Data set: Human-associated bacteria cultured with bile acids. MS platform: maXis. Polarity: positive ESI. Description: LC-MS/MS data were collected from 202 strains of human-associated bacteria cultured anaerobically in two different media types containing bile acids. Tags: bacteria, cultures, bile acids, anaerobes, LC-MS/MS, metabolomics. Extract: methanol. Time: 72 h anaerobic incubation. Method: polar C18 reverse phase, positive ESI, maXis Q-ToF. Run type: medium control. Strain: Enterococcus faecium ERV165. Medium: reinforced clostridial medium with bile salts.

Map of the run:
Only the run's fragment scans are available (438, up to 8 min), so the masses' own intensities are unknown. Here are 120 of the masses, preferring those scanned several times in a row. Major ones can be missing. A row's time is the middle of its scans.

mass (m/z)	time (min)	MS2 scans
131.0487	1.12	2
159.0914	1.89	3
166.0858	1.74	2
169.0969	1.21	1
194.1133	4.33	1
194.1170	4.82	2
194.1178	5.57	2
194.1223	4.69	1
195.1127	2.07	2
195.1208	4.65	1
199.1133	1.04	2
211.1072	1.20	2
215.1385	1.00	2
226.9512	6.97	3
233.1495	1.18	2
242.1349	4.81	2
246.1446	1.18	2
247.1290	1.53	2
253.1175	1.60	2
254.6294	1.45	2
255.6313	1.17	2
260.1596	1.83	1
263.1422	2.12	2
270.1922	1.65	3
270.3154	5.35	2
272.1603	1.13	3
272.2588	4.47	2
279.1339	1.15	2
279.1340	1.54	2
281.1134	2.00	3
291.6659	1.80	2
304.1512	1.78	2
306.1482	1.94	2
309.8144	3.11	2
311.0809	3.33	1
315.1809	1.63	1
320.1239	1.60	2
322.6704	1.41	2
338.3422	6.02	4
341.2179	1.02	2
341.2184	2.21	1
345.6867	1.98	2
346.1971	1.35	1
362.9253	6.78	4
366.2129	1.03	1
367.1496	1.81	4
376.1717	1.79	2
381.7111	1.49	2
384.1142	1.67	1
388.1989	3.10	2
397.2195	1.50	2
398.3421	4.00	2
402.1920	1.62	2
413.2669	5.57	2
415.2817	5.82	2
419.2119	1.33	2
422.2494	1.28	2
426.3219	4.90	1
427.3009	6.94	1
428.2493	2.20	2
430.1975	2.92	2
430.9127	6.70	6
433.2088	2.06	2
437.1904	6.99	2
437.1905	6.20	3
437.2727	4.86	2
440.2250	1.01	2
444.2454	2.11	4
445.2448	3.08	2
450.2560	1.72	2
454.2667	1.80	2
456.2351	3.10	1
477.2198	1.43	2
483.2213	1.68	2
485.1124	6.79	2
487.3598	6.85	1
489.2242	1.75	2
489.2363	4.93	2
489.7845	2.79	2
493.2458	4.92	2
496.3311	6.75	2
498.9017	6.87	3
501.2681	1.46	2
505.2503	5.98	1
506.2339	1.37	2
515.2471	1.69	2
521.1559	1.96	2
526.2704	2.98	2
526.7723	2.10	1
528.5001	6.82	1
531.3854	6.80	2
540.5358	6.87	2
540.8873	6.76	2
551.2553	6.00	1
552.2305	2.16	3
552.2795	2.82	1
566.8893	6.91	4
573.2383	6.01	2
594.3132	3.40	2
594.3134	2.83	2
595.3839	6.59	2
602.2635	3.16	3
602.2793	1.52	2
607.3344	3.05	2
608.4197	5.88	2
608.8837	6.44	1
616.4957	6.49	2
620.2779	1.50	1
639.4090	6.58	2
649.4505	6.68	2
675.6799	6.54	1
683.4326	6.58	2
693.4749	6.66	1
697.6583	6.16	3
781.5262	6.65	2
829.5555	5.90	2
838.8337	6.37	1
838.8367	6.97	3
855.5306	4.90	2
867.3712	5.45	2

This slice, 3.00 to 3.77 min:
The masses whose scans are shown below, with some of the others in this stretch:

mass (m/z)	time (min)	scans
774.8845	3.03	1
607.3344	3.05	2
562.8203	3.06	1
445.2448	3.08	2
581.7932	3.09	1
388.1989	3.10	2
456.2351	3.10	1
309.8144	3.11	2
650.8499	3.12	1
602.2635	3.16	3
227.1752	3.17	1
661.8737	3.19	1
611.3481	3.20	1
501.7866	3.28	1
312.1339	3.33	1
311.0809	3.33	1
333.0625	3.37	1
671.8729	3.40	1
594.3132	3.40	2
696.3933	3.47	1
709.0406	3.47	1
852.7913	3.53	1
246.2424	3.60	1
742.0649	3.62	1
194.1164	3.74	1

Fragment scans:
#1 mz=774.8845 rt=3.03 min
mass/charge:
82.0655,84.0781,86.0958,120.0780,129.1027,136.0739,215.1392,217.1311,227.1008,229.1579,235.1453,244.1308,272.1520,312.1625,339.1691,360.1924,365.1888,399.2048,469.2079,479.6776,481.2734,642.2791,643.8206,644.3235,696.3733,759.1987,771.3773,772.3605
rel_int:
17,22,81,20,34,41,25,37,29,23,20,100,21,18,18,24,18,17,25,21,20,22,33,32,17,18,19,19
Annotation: Small ions: 129.1027 C6H13N2O+, 86.0958 C5H12N+, 82.0655 C5H8N+. Possible markers: 86.0958 (leucine or isoleucine immonium). Formula: undetermined. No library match.

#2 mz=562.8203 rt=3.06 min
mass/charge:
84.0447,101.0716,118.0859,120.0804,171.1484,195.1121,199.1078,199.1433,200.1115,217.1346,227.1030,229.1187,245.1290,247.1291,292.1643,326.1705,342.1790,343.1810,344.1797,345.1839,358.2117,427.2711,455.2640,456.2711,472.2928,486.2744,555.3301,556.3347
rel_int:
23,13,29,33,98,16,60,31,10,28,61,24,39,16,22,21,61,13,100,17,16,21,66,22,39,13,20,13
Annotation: Small ions: 120.0804 C8H10N+, 118.0859 C5H12NO2+, 101.0716 C4H9N2O+, 84.0447 C4H6NO+. Possible markers: 120.0804 (phenylalanine immonium), 84.0447 (glutamate or glutamine fragment). Formula: undetermined. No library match.

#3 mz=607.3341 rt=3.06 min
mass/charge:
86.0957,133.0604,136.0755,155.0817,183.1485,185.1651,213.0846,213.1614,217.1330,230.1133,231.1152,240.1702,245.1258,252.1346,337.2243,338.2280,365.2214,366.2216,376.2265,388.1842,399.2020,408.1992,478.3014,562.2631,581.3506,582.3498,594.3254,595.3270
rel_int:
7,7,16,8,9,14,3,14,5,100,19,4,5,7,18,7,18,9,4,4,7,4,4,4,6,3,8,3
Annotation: Small ions: 136.0755 C8H10NO+, 86.0957 C5H12N+. Possible markers: 136.0755 (tyrosine immonium). Formula: undetermined. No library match.

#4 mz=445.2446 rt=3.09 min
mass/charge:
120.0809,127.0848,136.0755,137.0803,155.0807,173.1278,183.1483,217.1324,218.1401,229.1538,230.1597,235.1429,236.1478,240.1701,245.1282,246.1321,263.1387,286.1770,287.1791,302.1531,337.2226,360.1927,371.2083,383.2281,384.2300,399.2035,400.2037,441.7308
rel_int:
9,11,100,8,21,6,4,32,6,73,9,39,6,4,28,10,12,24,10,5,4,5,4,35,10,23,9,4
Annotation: Small ions: 136.0755 C8H10NO+, 120.0809 C8H10N+. Possible markers: 136.0755 (tyrosine immonium). Tentative formulas, best first: C23H33N4O5+, score 0.19. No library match.

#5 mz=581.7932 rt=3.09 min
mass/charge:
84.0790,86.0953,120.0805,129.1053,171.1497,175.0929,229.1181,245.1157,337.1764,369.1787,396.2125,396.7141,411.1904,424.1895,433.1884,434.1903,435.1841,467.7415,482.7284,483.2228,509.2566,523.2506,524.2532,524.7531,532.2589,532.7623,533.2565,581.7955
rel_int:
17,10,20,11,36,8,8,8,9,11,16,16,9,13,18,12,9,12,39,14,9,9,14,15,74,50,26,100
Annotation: Small ions: 171.1497 C9H19N2O+, 120.0805 C8H10N+, 86.0953 C5H12N+. Possible markers: 120.0805 (phenylalanine immonium). Formula: undetermined. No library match.

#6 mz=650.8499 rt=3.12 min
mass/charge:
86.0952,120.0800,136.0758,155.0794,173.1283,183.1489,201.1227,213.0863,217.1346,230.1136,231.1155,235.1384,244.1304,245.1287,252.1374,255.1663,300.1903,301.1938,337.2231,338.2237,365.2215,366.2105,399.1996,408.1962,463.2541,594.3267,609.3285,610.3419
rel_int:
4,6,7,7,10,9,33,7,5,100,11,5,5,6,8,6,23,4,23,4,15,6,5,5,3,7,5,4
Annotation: Small ions: 136.0758 C8H10NO+, 120.0800 C8H10N+. Formula: undetermined. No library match.

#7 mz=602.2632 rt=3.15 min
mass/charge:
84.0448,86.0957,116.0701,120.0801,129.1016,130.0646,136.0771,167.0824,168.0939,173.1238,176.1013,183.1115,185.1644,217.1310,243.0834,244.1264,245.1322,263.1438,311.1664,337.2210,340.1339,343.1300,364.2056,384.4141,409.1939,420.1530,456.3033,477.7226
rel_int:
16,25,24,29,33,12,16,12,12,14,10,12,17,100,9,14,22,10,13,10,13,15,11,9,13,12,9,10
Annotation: C29H40N5O7S+; most likely C29H39N5O7S as [M+H]+. No structure assigned. A better scan would help confirm this. Estimated probability 0.90.
Annotated peaks: 311.1664 = C17H27O3S+; 244.1264 = C16H20S+•; 243.0834 = C15H15OS+; 185.1644 = C10H21N2O+; 183.1115 = C9H15N2O2+; 130.0646 = C9H8N+; 129.1016 = C6H13N2O+; 120.0801 = C8H10N+; 116.0701 = C5H10NO2+; 86.0957 = C5H12N+; 84.0448 = C4H6NO+
Candidates for C29H39N5O7S [M+H]+, with the chance of each: CSCCC(NC(=O)C1CCC(=O)N1)C(=O)N1CCCC1C(=O)NC(Cc1ccccc1)C(=O)N1CCCC1C(=O)O (in silico) 0.18; something else 0.82

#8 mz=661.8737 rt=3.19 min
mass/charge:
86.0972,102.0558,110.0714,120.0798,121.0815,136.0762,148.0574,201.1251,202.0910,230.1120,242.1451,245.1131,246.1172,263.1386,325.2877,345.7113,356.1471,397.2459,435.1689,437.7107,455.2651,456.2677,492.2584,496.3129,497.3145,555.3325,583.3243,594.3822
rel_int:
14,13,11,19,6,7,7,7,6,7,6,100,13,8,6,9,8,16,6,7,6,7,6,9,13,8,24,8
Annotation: Small ions: 136.0762 C8H10NO+, 120.0798 C8H10N+. Possible markers: 120.0798 (phenylalanine immonium). Formula: undetermined. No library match.

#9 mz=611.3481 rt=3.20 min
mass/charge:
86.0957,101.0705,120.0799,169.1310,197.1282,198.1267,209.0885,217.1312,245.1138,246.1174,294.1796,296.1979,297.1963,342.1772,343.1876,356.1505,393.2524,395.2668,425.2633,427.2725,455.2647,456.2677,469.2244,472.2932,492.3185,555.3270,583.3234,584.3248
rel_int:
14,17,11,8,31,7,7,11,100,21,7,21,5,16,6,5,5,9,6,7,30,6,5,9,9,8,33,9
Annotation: Small ions: 120.0799 C8H10N+, 101.0705 C4H9N2O+, 86.0957 C5H12N+. Formula: undetermined. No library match.

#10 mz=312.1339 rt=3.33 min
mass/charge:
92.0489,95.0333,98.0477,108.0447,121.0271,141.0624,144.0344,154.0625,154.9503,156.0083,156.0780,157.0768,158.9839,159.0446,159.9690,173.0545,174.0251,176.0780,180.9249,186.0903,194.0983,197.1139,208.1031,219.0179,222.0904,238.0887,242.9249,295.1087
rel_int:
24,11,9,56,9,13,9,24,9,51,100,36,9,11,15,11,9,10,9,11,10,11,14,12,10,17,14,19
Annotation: Tentative composition C17H18N3O3+. Estimated probability 0.53.
Annotated peaks: 295.1087 = C17H15N2O3+ (NH3 lost); 222.0904 = C15H12NO+ (C2H6N2O2 lost); 186.0903 = C12H12NO+; 154.0625 = C8H10O3+•; 108.0447 = C6H6NO+; 92.0489 = C6H6N+

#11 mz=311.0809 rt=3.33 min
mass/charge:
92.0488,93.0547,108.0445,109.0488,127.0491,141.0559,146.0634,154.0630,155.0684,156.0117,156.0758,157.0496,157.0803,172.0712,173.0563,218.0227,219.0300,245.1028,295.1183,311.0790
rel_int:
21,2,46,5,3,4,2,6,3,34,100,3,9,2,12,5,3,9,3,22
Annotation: Likely Sulfadimethoxine, COc1cc(NS(=O)(=O)c2ccc(N)cc2)nc(OC)n1 (C12H14N4O4S, [M+H]+). Estimated probability 0.77. Class: Benzene and substituted derivatives.
Annotated peaks: 311.0790 = C12H15N4O4S+ precursor; 245.1028 = C12H13N4O2+ (H2O2S lost); 218.0227 = C6H8N3O4S+ (piece *S(=O)(=O)Nc1cc(OC)nc(OC)n1); 156.0758 = C6H10N3O2+ (piece *Nc1cc(OC)nc(OC)n1); 156.0117 = C6H6NO2S+ (piece *S(=O)(=O)c1ccc(N)cc1); 108.0445 = C6H6NO+; 92.0488 = C6H6N+ (piece *c1ccc(N)cc1)
Candidates for C12H14N4O4S [M+H]+, with the chance of each: Sulfadimethoxine, COc1cc(NS(=O)(=O)c2ccc(N)cc2)nc(OC)n1 0.77; sulphamoprine, COc1cc(OC)nc(NS(=O)(=O)c2ccc(N)cc2)n1 0.09; Sulfadoxine, COc1ncnc(NS(=O)(=O)c2ccc(N)cc2)c1OC 0.05; something else 0.09

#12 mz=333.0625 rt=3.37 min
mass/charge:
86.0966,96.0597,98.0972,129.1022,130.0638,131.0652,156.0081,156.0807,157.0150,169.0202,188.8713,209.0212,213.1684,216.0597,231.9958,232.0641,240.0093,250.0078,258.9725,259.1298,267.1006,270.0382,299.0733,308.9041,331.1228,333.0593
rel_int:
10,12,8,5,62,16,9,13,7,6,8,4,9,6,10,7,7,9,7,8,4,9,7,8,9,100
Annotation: Appears at about the same time as scan 11, and the two masses fit one molecule, C12H14N4O4S, as [M+H]+ there and [M+Na]+ here. Without that clue: Mass differences fit H2S to 299.0733. Small ions: 156.0807 C11H10N+, 129.1022 C6H13N2O+, 86.0966 C5H12N+. Possible markers: 86.0966 (leucine or isoleucine immonium). Formula: undetermined. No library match.

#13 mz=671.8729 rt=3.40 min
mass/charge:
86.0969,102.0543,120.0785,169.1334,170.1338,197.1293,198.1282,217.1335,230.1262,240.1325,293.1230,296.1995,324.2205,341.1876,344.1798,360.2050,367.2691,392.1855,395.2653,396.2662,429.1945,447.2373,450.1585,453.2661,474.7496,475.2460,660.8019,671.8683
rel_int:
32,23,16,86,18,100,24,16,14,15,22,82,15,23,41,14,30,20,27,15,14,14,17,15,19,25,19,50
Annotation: Small ions: 169.1334 C9H17N2O+, 102.0543 C4H8NO2+, 86.0969 C5H12N+. Possible markers: 86.0969 (leucine or isoleucine immonium). Formula: undetermined. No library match.

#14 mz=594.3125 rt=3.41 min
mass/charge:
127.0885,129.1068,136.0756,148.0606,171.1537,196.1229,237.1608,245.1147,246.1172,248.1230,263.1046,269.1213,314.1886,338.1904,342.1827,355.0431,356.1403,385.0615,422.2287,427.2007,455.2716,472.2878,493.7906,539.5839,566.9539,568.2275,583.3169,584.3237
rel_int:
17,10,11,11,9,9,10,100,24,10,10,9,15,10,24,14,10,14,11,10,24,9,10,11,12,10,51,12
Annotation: Small ions: 136.0756 C8H10NO+. Formula: undetermined. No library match.

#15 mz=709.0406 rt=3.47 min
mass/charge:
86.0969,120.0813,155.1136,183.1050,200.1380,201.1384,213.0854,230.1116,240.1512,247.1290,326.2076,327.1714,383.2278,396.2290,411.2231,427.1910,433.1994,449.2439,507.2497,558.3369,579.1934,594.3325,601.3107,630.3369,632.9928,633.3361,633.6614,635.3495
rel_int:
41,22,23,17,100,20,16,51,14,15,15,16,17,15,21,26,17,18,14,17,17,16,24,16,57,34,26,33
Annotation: Small ions: 120.0813 C8H10N+, 86.0969 C5H12N+. Possible markers: 120.0813 (phenylalanine immonium), 86.0969 (leucine or isoleucine immonium). Formula: undetermined. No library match.

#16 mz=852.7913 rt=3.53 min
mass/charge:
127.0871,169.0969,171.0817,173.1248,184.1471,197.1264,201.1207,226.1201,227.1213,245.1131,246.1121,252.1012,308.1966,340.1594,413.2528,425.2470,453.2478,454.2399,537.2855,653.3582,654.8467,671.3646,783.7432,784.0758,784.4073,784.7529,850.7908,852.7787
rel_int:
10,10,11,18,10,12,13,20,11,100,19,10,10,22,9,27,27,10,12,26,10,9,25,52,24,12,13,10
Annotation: Small ions: 127.0871 C6H11N2O+. Formula: undetermined. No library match.

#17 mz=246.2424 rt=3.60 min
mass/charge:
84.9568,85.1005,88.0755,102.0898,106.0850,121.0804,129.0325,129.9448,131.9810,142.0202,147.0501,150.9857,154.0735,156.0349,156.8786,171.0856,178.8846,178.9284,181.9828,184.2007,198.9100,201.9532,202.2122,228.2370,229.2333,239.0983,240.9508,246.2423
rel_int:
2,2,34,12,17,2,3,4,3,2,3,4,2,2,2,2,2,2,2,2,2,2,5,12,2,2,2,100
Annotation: Composition C14H32NO2+; not identified further. A better scan would help confirm this. Estimated probability 0.97.
Annotated peaks: 246.2423 = C14H32NO2+ precursor; 106.0850 = C4H12NO2+; 88.0755 = C4H10NO+; 85.1005 = C6H13+

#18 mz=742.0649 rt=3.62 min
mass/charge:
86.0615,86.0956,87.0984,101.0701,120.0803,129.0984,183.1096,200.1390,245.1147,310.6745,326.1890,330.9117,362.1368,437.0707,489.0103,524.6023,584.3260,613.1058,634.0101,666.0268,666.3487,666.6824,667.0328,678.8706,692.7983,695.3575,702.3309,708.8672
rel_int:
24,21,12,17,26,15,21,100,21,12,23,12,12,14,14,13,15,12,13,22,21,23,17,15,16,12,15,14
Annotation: Mass differences fit C2H5NO2 to 667.0328. Small ions: 120.0803 C8H10N+, 101.0701 C4H9N2O+, 86.0956 C5H12N+. Possible markers: 120.0803 (phenylalanine immonium), 86.0956 (leucine or isoleucine immonium). Formula: undetermined. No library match.

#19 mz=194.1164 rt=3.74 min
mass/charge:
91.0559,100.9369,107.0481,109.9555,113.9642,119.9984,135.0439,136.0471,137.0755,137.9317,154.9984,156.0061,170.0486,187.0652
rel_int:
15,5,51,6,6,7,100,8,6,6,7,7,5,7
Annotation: Composition C11H16NO2+; not identified further. A better scan would help confirm this. Estimated probability 0.98.
Annotated peaks: 135.0439 = C8H7O2+ (C3H9N lost); 107.0481 = C7H7O+ (C4H9NO lost)

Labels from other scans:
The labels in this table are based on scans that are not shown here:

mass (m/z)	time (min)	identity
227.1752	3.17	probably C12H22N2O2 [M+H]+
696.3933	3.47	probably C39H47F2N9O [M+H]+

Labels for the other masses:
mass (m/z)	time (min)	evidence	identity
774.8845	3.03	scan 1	unknown
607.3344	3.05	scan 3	unknown
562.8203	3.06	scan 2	unknown
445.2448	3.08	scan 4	unknown
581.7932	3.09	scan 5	unknown
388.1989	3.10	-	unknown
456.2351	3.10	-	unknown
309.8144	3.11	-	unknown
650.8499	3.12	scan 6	unknown
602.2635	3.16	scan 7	probably C29H39N5O7S [M+H]+
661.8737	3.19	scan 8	unknown
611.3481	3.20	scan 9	unknown
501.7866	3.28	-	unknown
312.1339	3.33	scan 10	tentatively C17H18N3O3+
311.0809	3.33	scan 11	likely Sulfadimethoxine, C12H14N4O4S [M+H]+, often an added standard
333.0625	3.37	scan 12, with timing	probably [M+Na]+ of the molecule that gives 311.0809 (likely Sulfadimethoxine), often an added standard
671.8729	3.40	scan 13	unknown
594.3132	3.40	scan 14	unknown
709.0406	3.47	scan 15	unknown
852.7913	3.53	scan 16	unknown
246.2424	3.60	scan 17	probably C14H32NO2+
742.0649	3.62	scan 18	unknown
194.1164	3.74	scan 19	probably C11H16NO2+

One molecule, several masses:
- At 3.33 min, 2 masses probably come from one molecule, likely Sulfadimethoxine (C12H14N4O4S), often an added standard: 311.0809 [M+H]+ and 333.0625 [M+Na]+.